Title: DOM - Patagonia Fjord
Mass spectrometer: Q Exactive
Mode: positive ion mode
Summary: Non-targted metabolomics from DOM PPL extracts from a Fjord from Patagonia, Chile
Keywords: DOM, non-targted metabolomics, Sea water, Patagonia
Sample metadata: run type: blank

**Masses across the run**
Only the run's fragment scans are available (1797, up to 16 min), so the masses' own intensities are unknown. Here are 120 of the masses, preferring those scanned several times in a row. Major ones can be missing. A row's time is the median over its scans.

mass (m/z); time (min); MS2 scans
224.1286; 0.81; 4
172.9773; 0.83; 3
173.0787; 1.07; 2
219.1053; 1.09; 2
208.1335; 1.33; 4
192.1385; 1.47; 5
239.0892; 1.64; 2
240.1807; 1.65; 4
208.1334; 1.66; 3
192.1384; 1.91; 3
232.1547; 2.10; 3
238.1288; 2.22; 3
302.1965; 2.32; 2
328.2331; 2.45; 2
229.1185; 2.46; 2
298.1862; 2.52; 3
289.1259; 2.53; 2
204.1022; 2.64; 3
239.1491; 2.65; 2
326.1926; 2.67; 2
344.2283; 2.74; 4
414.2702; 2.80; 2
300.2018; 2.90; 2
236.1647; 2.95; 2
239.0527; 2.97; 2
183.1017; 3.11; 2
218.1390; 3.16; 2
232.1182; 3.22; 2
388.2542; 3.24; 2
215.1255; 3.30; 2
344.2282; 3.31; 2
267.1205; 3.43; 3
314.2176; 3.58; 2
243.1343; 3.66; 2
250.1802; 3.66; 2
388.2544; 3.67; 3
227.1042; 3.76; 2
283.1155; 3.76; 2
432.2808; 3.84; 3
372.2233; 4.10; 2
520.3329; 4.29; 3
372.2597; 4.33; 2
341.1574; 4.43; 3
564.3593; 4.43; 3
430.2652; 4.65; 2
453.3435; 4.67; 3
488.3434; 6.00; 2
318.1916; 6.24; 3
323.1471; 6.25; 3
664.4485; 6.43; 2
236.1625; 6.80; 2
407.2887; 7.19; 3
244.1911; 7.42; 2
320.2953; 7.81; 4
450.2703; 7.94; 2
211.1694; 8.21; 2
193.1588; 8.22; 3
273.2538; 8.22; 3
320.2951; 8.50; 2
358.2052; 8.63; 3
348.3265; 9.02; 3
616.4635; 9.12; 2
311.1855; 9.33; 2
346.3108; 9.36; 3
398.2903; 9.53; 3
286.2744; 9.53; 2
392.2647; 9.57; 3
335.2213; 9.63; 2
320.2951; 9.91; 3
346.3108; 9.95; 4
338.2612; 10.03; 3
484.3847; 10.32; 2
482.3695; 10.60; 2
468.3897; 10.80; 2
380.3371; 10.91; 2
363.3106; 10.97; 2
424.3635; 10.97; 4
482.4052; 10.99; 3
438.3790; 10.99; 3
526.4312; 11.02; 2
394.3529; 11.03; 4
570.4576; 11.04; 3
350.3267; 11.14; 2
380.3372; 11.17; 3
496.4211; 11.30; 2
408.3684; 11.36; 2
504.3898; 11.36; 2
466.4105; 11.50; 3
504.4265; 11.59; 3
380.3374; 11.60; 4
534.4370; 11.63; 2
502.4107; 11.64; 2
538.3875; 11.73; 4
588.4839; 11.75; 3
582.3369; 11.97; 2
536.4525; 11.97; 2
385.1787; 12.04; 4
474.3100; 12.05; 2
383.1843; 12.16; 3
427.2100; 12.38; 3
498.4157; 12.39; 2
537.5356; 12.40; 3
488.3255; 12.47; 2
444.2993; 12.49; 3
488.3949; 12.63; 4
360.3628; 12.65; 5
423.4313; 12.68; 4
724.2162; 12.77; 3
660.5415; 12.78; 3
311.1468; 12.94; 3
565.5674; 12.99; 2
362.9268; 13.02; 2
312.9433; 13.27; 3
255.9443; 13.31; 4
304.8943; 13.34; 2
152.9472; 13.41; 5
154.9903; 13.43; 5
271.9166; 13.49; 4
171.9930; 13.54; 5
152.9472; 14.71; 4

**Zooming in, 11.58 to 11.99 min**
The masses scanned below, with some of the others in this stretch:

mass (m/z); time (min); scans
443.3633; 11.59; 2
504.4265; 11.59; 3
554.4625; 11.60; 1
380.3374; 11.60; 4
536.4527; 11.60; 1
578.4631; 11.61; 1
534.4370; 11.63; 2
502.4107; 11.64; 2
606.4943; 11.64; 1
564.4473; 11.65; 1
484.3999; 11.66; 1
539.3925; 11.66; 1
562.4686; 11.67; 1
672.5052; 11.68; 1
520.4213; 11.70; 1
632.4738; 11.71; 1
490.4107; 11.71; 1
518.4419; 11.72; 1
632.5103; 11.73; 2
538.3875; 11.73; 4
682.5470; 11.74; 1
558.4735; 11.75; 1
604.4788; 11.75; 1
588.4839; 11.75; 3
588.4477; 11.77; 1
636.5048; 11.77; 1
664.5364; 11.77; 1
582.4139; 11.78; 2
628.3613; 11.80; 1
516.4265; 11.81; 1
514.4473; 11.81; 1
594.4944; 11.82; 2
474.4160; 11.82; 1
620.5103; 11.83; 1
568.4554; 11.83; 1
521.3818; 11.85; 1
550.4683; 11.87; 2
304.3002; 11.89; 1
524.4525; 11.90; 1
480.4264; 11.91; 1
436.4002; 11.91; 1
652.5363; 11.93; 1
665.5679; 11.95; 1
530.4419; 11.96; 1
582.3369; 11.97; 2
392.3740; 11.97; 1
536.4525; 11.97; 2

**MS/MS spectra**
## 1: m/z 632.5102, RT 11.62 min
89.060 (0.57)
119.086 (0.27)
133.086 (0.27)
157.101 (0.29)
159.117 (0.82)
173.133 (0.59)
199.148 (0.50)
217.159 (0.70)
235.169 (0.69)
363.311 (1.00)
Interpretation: Likely formula C35H66O8 ([M+NH4]+, ion C35H70NO8+). Estimated probability 0.79.
Peak formulas, by exact mass:
- 119.086 = C9H11+
- 157.101 = C12H13+
- 159.117 = C12H15+
- 173.133 = C13H17+
- 199.148 = C15H19+
- 217.159 = C15H21O+
- 235.169 = C15H23O2+
- 363.311 = C20H43O5+

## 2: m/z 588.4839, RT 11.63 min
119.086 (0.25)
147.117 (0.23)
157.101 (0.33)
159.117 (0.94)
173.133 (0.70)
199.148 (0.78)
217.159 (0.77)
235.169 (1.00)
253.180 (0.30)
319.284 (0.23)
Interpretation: Ranked ion formulas (unconfirmed): C33H66NO7+, score 0.89. If C33H66NO7+: fragment formulas: 319.284 C18H39O4+, 253.180 C15H25O3+, 235.169 C15H23O2+, 217.159 C15H21O+, 199.148 C15H19+, 173.133 C13H17+, 159.117 C12H15+, 157.101 C12H13+, 147.117 C11H15+, 119.086 C9H11+. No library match.

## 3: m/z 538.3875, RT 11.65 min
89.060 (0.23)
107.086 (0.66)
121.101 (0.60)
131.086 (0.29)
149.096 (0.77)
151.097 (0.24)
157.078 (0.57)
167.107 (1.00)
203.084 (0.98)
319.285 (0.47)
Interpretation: Ranked ion formulas (unconfirmed): C27H57NO7P+, score 0.76. If right, neutral C27H56NO7P, [M+H]+. If C27H57NO7P+: fragment formulas: 319.285 C18H39O4+, 203.084 C9H16O3P+, 167.107 C10H15O2+, 151.097 C6H15O4+, 149.096 C10H13O+, 131.086 C10H11+, 121.101 C9H13+, 107.086 C8H11+. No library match.

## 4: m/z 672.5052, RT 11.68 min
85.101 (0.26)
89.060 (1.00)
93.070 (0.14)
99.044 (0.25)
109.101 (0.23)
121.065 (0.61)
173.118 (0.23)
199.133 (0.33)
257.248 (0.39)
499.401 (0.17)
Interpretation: Best ion formula, uncertain: C37H70NO9+. Estimated probability 0.58.
Peak formulas, by exact mass:
- 85.101 = C6H13+
- 93.070 = C7H9+
- 99.044 = C5H7O2+
- 109.101 = C8H13+
- 121.065 = C8H9O+
- 173.118 = C9H17O3+
- 199.133 = C11H19O3+
- 257.248 = C16H33O2+
- 499.401 = C29H55O6+

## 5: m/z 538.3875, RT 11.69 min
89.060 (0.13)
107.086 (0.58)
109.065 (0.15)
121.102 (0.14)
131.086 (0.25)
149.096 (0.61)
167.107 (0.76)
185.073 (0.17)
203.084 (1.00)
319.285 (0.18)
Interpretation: Ranked ion formulas (unconfirmed): C27H57NO7P+, score 0.66. If right, neutral C27H56NO7P, [M+H]+. If C27H57NO7P+: assigned ions: 319.285 C18H39O4+, 203.084 C9H16O3P+, 167.107 C10H15O2+, 149.096 C10H13O+, 131.086 C10H11+, 121.102 C9H13+, 109.065 C7H9O+, 107.086 C8H11+. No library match.

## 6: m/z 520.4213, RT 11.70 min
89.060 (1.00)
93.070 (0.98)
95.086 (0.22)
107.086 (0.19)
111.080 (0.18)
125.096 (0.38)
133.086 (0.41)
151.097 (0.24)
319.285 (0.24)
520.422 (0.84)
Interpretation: Likely formula C28H54O7 ([M+NH4]+, ion C28H58NO7+). Estimated probability 0.98.
Peak formulas, by exact mass:
- 93.070 = C7H9+
- 95.086 = C7H11+
- 107.086 = C8H11+
- 111.080 = C7H11O+
- 125.096 = C8H13O+
- 151.097 = C6H15O4+
- 319.285 = C18H39O4+
- 520.422 = precursor

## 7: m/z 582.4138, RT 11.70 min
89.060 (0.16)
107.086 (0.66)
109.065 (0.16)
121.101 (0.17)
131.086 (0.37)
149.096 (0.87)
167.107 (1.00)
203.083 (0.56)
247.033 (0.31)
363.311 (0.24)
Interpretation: Ranked ion formulas (unconfirmed): C29H61NO8P+, score 0.77. If right, neutral C29H60NO8P, [M+H]+. If C29H61NO8P+: fragment formulas: 363.311 C20H43O5+, 203.083 C9H16O3P+, 167.107 C10H15O2+, 149.096 C10H13O+, 131.086 C10H11+, 121.101 C9H13+, 109.065 C7H9O+, 107.086 C8H11+. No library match.

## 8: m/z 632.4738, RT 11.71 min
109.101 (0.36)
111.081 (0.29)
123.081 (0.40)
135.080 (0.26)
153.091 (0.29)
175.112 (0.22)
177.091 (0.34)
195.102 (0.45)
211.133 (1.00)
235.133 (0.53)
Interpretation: Ranked ion formulas (unconfirmed): C34H66NO9+, score 0.75. If right, neutral C34H62O9, [M+NH4]+. If C34H66NO9+: assigned ions: 235.133 C14H19O3+, 211.133 C12H19O3+, 195.102 C11H15O3+, 177.091 C11H13O2+, 175.112 C12H15O+, 153.091 C9H13O2+, 135.080 C9H11O+, 123.081 C8H11O+, 111.081 C7H11O+, 109.101 C8H13+. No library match.

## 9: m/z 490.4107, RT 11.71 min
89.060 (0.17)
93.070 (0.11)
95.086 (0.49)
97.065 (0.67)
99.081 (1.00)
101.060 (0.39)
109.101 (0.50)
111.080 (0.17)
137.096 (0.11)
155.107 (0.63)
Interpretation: Ranked ion formulas (unconfirmed): C27H56NO6+, score 0.87. If right, neutral C27H52O6, [M+NH4]+. If C27H56NO6+: fragments: 155.107 C9H15O2+, 137.096 C9H13O+, 111.080 C7H11O+, 109.101 C8H13+, 101.060 C5H9O2+, 99.081 C6H11O+, 97.065 C6H9O+, 95.086 C7H11+, 93.070 C7H9+. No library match.

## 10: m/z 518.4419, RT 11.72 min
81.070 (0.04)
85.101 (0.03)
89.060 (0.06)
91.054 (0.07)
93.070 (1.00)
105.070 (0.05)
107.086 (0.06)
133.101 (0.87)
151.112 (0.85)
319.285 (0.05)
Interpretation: Best ion formula, uncertain: C29H60NO6+. This ion alone may not settle the call. Estimated probability 0.77.
Peak formulas, by exact mass:
- 91.054 = C7H7+
- 93.070 = C7H9+
- 105.070 = C8H9+
- 107.086 = C8H11+
- 133.101 = C10H13+
- 151.112 = C10H15O+
- 319.285 = C18H39O4+

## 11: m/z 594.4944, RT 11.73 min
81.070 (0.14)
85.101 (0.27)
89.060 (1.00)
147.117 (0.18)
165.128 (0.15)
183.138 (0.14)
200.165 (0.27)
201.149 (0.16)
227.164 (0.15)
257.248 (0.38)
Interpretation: Best ion formula, uncertain: C32H68NO8+. Estimated probability 0.63.
Peak formulas, by exact mass:
- 81.070 = C6H9+
- 85.101 = C6H13+
- 147.117 = C11H15+
- 165.128 = C11H17O+
- 183.138 = C11H19O2+
- 200.165 = C11H22NO2+
- 201.149 = C11H21O3+
- 227.164 = C13H23O3+
- 257.248 = C16H33O2+

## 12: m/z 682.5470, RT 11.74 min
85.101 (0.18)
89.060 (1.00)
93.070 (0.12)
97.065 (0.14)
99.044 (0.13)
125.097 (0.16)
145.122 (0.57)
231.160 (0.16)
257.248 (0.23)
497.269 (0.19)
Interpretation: Low-mass fragments fit 145.122 C8H17O2+, 125.097 C8H13O+, 99.044 C5H7O2+, 97.065 C6H9O+, 93.070 C7H9+, 89.060 C4H9O2+, 85.101 C6H13+. Commonly read as 89.060 (polyethylene glycol unit), though other structures fit. Ranked ion formulas (unconfirmed): C36H76NO10+, score 0.42. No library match.

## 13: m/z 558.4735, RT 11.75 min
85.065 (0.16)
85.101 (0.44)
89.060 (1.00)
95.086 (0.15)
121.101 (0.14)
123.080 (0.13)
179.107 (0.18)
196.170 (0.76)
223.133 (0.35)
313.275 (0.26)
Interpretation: Best ion formula, uncertain: C32H64NO6+. Estimated probability 0.66.
Peak formulas, by exact mass:
- 85.065 = C5H9O+
- 85.101 = C6H13+
- 95.086 = C7H11+
- 121.101 = C9H13+
- 123.080 = C8H11O+
- 179.107 = C11H15O2+
- 196.170 = C12H22NO+
- 223.133 = C13H19O3+
- 313.275 = C19H37O3+

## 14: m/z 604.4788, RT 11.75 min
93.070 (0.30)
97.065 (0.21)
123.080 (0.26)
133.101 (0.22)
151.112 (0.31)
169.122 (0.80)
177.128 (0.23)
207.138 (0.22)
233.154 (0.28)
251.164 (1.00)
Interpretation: Best ion formula, uncertain: C33H66NO8+. Estimated probability 0.68.
Possible structures for C33H62O8 [M+NH4]+ (probability):
- 0.44 PM-toxin B, CCCCCC(O)CC(=O)CCCCCC(O)CC(=O)CCCCCC(O)CC(=O)CCCCCC(O)CC(C)O
- 0.56 none of these
Peak formulas, by exact mass:
- 93.070 = C7H9+
- 97.065 = C6H9O+
- 123.080 = C8H11O+
- 133.101 = C10H13+
- 151.112 = C10H15O+
- 169.122 = C10H17O2+
- 177.128 = C12H17O+
- 207.138 = C13H19O2+
- 233.154 = C15H21O2+
- 251.164 = C15H23O3+

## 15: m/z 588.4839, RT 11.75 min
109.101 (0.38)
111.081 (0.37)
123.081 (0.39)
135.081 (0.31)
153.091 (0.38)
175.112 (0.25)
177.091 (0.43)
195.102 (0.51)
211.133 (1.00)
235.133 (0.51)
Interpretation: Ranked ion formulas (unconfirmed): C33H66NO7+, score 0.89. If C33H66NO7+: fragments: 235.133 C14H19O3+, 211.133 C12H19O3+, 195.102 C11H15O3+, 177.091 C11H13O2+, 175.112 C12H15O+, 153.091 C9H13O2+, 135.081 C9H11O+, 123.081 C8H11O+, 111.081 C7H11O+, 109.101 C8H13+. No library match.

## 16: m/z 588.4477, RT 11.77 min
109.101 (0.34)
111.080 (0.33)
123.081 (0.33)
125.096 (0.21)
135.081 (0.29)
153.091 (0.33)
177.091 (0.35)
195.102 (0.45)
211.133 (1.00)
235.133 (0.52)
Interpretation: Best ion formula, uncertain: C32H62NO8+. The call may need more than this one scan. Estimated probability 0.72.
Peak formulas, by exact mass:
- 109.101 = C8H13+
- 111.080 = C7H11O+
- 123.081 = C8H11O+
- 125.096 = C8H13O+
- 135.081 = C9H11O+
- 153.091 = C9H13O2+
- 177.091 = C11H13O2+
- 195.102 = C11H15O3+
- 211.133 = C12H19O3+
- 235.133 = C14H19O3+

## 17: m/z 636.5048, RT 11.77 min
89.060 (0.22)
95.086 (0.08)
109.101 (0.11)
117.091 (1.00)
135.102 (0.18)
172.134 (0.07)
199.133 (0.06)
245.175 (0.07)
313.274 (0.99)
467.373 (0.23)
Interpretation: Ranked ion formulas (unconfirmed): C34H70NO9+, score 0.69. If C34H70NO9+: fragments: 313.274 C19H37O3+, 245.175 C13H25O4+, 199.133 C11H19O3+, 172.134 C9H18NO2+, 135.102 C6H15O3+, 117.091 C6H13O2+, 109.101 C8H13+, 95.086 C7H11+. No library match.

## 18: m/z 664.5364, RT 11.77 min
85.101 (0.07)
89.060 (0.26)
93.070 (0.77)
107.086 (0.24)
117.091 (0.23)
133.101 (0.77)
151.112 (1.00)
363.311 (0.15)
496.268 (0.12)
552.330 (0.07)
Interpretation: Ranked ion formulas (unconfirmed): C36H74NO9+, score 0.72. If right, neutral C36H70O9, [M+NH4]+. If C36H74NO9+: fragments: 363.311 C20H43O5+, 151.112 C10H15O+, 133.101 C10H13+, 117.091 C6H13O2+, 107.086 C8H11+, 93.070 C7H9+, 85.101 C6H13+. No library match.

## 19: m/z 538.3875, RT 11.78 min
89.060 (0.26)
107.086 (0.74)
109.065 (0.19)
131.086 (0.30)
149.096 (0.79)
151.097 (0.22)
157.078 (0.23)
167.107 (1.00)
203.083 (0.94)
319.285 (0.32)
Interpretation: Ranked ion formulas (unconfirmed): C27H57NO7P+, score 0.77. If right, neutral C27H56NO7P, [M+H]+. If C27H57NO7P+: fragments: 319.285 C18H39O4+, 203.083 C9H16O3P+, 167.107 C10H15O2+, 151.097 C6H15O4+, 149.096 C10H13O+, 131.086 C10H11+, 109.065 C7H9O+, 107.086 C8H11+. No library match.

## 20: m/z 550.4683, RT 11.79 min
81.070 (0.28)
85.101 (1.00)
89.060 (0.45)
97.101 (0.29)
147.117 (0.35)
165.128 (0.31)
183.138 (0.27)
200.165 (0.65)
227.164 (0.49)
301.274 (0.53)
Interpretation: Best ion formula, uncertain: C30H64NO7+. This ion alone may not settle the call. Estimated probability 0.51.
Peak formulas, by exact mass:
- 81.070 = C6H9+
- 85.101 = C6H13+
- 97.101 = C7H13+
- 147.117 = C11H15+
- 165.128 = C11H17O+
- 183.138 = C11H19O2+
- 200.165 = C11H22NO2+
- 227.164 = C13H23O3+
- 301.274 = C18H37O3+

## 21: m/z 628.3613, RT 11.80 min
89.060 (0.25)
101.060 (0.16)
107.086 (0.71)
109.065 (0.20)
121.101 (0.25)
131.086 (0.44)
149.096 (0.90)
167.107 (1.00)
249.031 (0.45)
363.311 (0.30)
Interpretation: Ranked ion formulas (unconfirmed): C32H55NO9P+, score 0.74. If C32H55NO9P+: assigned product ions: 363.311 C20H43O5+, 249.031 C12H10O4P+, 167.107 C10H15O2+, 149.096 C10H13O+, 131.086 C10H11+, 121.101 C9H13+, 109.065 C7H9O+, 107.086 C8H11+, 101.060 C5H9O2+. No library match.

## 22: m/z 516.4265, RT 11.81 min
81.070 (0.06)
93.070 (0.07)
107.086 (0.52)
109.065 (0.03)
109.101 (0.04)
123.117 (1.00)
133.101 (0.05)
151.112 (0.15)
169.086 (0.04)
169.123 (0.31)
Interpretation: Best ion formula, uncertain: C29H58NO6+. The call may need more than this one scan. Estimated probability 0.67.
Peak formulas, by exact mass:
- 81.070 = C6H9+
- 93.070 = C7H9+
- 107.086 = C8H11+
- 109.101 = C8H13+
- 123.117 = C9H15+
- 133.101 = C10H13+
- 151.112 = C10H15O+
- 169.086 = C9H13O3+
- 169.123 = C10H17O2+

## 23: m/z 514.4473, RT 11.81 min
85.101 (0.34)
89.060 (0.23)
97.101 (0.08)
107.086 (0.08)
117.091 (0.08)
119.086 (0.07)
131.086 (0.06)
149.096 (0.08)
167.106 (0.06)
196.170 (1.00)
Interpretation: Best ion formula, uncertain: C30H60NO5+. Estimated probability 0.64.
Peak formulas, by exact mass:
- 85.101 = C6H13+
- 97.101 = C7H13+
- 107.086 = C8H11+
- 117.091 = C6H13O2+
- 119.086 = C9H11+
- 131.086 = C10H11+
- 149.096 = C10H13O+
- 167.106 = C10H15O2+
- 196.170 = C12H22NO+

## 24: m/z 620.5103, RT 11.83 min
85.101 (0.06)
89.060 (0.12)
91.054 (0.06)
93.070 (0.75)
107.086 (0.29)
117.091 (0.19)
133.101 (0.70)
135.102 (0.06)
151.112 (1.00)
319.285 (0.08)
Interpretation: Best ion formula, uncertain: C34H70NO8+. Estimated probability 0.60.
Peak formulas, by exact mass:
- 85.101 = C6H13+
- 91.054 = C7H7+
- 93.070 = C7H9+
- 107.086 = C8H11+
- 117.091 = C6H13O2+
- 133.101 = C10H13+
- 135.102 = C6H15O3+
- 151.112 = C10H15O+
- 319.285 = C18H39O4+

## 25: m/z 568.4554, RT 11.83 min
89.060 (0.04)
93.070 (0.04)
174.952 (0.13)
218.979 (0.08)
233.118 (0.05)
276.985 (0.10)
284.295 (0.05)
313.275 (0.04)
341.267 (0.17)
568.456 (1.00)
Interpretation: Low-mass fragments fit 93.070 C7H9+, 89.060 C4H9O2+. Commonly read as 89.060 (polyethylene glycol unit), though other structures fit. No formula scored well. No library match.

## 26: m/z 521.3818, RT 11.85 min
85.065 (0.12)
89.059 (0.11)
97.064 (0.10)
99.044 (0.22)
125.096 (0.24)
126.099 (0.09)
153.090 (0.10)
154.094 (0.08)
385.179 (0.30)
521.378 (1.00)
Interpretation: Low-mass fragments fit 125.096 C8H13O+, 99.044 C5H7O2+, 89.059 C4H9O2+, 85.065 C5H9O+. Commonly read as 89.059 (polyethylene glycol unit), though other structures fit. No formula scored well. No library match.

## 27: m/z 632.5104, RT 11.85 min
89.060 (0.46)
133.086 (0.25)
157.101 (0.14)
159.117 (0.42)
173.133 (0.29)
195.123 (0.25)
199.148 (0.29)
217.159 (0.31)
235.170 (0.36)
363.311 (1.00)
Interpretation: Likely formula C35H66O8 ([M+NH4]+, ion C35H70NO8+). Estimated probability 0.79.
Peak formulas, by exact mass:
- 157.101 = C12H13+
- 159.117 = C12H15+
- 173.133 = C13H17+
- 195.123 = C8H19O5+
- 199.148 = C15H19+
- 217.159 = C15H21O+
- 235.170 = C15H23O2+
- 363.311 = C20H43O5+

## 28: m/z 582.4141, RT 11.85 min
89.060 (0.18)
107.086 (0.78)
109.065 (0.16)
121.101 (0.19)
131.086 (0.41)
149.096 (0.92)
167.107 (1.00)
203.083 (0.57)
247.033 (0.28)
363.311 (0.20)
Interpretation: Ranked ion formulas (unconfirmed): C29H61NO8P+, score 0.76. If right, neutral C29H60NO8P, [M+H]+. If C29H61NO8P+: assigned product ions: 363.311 C20H43O5+, 203.083 C9H16O3P+, 167.107 C10H15O2+, 149.096 C10H13O+, 131.086 C10H11+, 121.101 C9H13+, 109.065 C7H9O+, 107.086 C8H11+. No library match.

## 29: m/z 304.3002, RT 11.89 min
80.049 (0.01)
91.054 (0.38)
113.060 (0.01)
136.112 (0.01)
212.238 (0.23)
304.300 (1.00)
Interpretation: Likely formula C21H38N ([M]+, ion C21H38N+). Estimated probability 0.87. Likely class: Benzene and substituted derivatives.
Peak formulas, by exact mass:
- 91.054 = C7H7+
- 212.238 = C14H30N+ (loss of C7H8)
- 304.300 = precursor

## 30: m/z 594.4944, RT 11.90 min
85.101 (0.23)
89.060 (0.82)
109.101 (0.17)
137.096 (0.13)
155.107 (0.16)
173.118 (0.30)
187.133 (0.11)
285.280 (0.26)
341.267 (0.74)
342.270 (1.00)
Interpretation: Best ion formula, uncertain: C32H68NO8+. This ion alone may not settle the call.

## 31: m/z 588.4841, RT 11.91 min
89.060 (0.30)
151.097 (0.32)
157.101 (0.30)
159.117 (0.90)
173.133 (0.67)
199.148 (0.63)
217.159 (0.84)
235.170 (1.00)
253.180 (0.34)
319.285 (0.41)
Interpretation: Formula only (level 4): ion C33H66NO7+; adduct uncertain.
Peak formulas, by exact mass:
- 151.097 = C6H15O4+
- 157.101 = C12H13+
- 159.117 = C12H15+
- 173.133 = C13H17+
- 199.148 = C15H19+
- 217.159 = C15H21O+
- 235.170 = C15H23O2+
- 253.180 = C15H25O3+
- 319.285 = C18H39O4+

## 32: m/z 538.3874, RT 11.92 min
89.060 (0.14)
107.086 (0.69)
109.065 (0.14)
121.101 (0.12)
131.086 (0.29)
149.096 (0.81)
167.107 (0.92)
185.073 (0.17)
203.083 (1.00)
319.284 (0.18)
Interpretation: Ranked ion formulas (unconfirmed): C27H57NO7P+, score 0.77. If right, neutral C27H56NO7P, [M+H]+. If C27H57NO7P+: assigned ions: 319.284 C18H39O4+, 203.083 C9H16O3P+, 167.107 C10H15O2+, 149.096 C10H13O+, 131.086 C10H11+, 121.101 C9H13+, 109.065 C7H9O+, 107.086 C8H11+. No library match.

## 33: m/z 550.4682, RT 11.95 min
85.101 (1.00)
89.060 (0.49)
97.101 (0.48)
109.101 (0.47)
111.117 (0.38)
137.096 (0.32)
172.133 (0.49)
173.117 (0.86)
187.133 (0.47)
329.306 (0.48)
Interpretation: Best ion formula, uncertain: C30H64NO7+. This ion alone may not settle the call. Estimated probability 0.65.
Peak formulas, by exact mass:
- 85.101 = C6H13+
- 97.101 = C7H13+
- 109.101 = C8H13+
- 111.117 = C8H15+
- 137.096 = C9H13O+
- 172.133 = C9H18NO2+
- 173.117 = C9H17O3+
- 187.133 = C10H19O3+
- 329.306 = C20H41O3+

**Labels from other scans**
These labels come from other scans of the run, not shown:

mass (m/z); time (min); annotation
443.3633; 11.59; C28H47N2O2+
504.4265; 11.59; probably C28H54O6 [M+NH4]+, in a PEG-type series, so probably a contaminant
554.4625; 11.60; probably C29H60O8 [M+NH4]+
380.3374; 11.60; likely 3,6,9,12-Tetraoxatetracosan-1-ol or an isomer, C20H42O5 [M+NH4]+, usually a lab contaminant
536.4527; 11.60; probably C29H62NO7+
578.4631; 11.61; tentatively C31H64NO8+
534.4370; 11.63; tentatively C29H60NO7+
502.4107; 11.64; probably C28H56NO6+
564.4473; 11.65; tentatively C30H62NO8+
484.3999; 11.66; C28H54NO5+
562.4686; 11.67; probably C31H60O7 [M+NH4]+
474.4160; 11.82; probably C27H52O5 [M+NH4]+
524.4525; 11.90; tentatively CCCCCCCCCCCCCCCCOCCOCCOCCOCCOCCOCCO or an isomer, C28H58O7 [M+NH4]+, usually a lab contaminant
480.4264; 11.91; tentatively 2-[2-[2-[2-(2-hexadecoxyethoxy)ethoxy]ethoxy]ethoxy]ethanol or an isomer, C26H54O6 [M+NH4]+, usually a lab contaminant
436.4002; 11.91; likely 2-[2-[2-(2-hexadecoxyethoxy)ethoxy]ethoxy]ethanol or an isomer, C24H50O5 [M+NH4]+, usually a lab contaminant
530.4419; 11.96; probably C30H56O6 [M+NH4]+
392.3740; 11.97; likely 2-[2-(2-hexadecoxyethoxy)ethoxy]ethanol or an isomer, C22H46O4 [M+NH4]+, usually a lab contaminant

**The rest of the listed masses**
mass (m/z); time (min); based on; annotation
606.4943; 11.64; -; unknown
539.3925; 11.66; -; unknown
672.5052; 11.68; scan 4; tentatively C37H70NO9+
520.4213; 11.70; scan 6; probably C28H54O7 [M+NH4]+
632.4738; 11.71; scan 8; unknown
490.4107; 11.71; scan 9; unknown
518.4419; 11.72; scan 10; tentatively C29H60NO6+
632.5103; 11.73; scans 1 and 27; probably C35H66O8 [M+NH4]+
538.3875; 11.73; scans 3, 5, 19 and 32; unknown
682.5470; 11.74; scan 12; unknown
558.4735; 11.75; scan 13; tentatively C32H64NO6+
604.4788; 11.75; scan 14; tentatively C33H66NO8+
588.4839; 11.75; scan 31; C33H66NO7+
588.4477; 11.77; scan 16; tentatively C32H62NO8+
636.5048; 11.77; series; probably an ethoxylated polymer, one of a series 44.026 Da apart in neutral mass
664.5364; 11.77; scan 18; unknown
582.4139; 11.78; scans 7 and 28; unknown
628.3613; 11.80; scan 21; unknown
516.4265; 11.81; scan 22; tentatively C29H58NO6+
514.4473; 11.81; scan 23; tentatively C30H60NO5+
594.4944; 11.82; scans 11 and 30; tentatively C32H68NO8+
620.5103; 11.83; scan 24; tentatively C34H70NO8+
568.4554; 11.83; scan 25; unknown
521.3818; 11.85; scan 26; unknown
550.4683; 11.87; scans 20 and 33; tentatively C30H64NO7+
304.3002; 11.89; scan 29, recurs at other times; probably C21H38N [M]+ (perhaps background, or a peak's tail)
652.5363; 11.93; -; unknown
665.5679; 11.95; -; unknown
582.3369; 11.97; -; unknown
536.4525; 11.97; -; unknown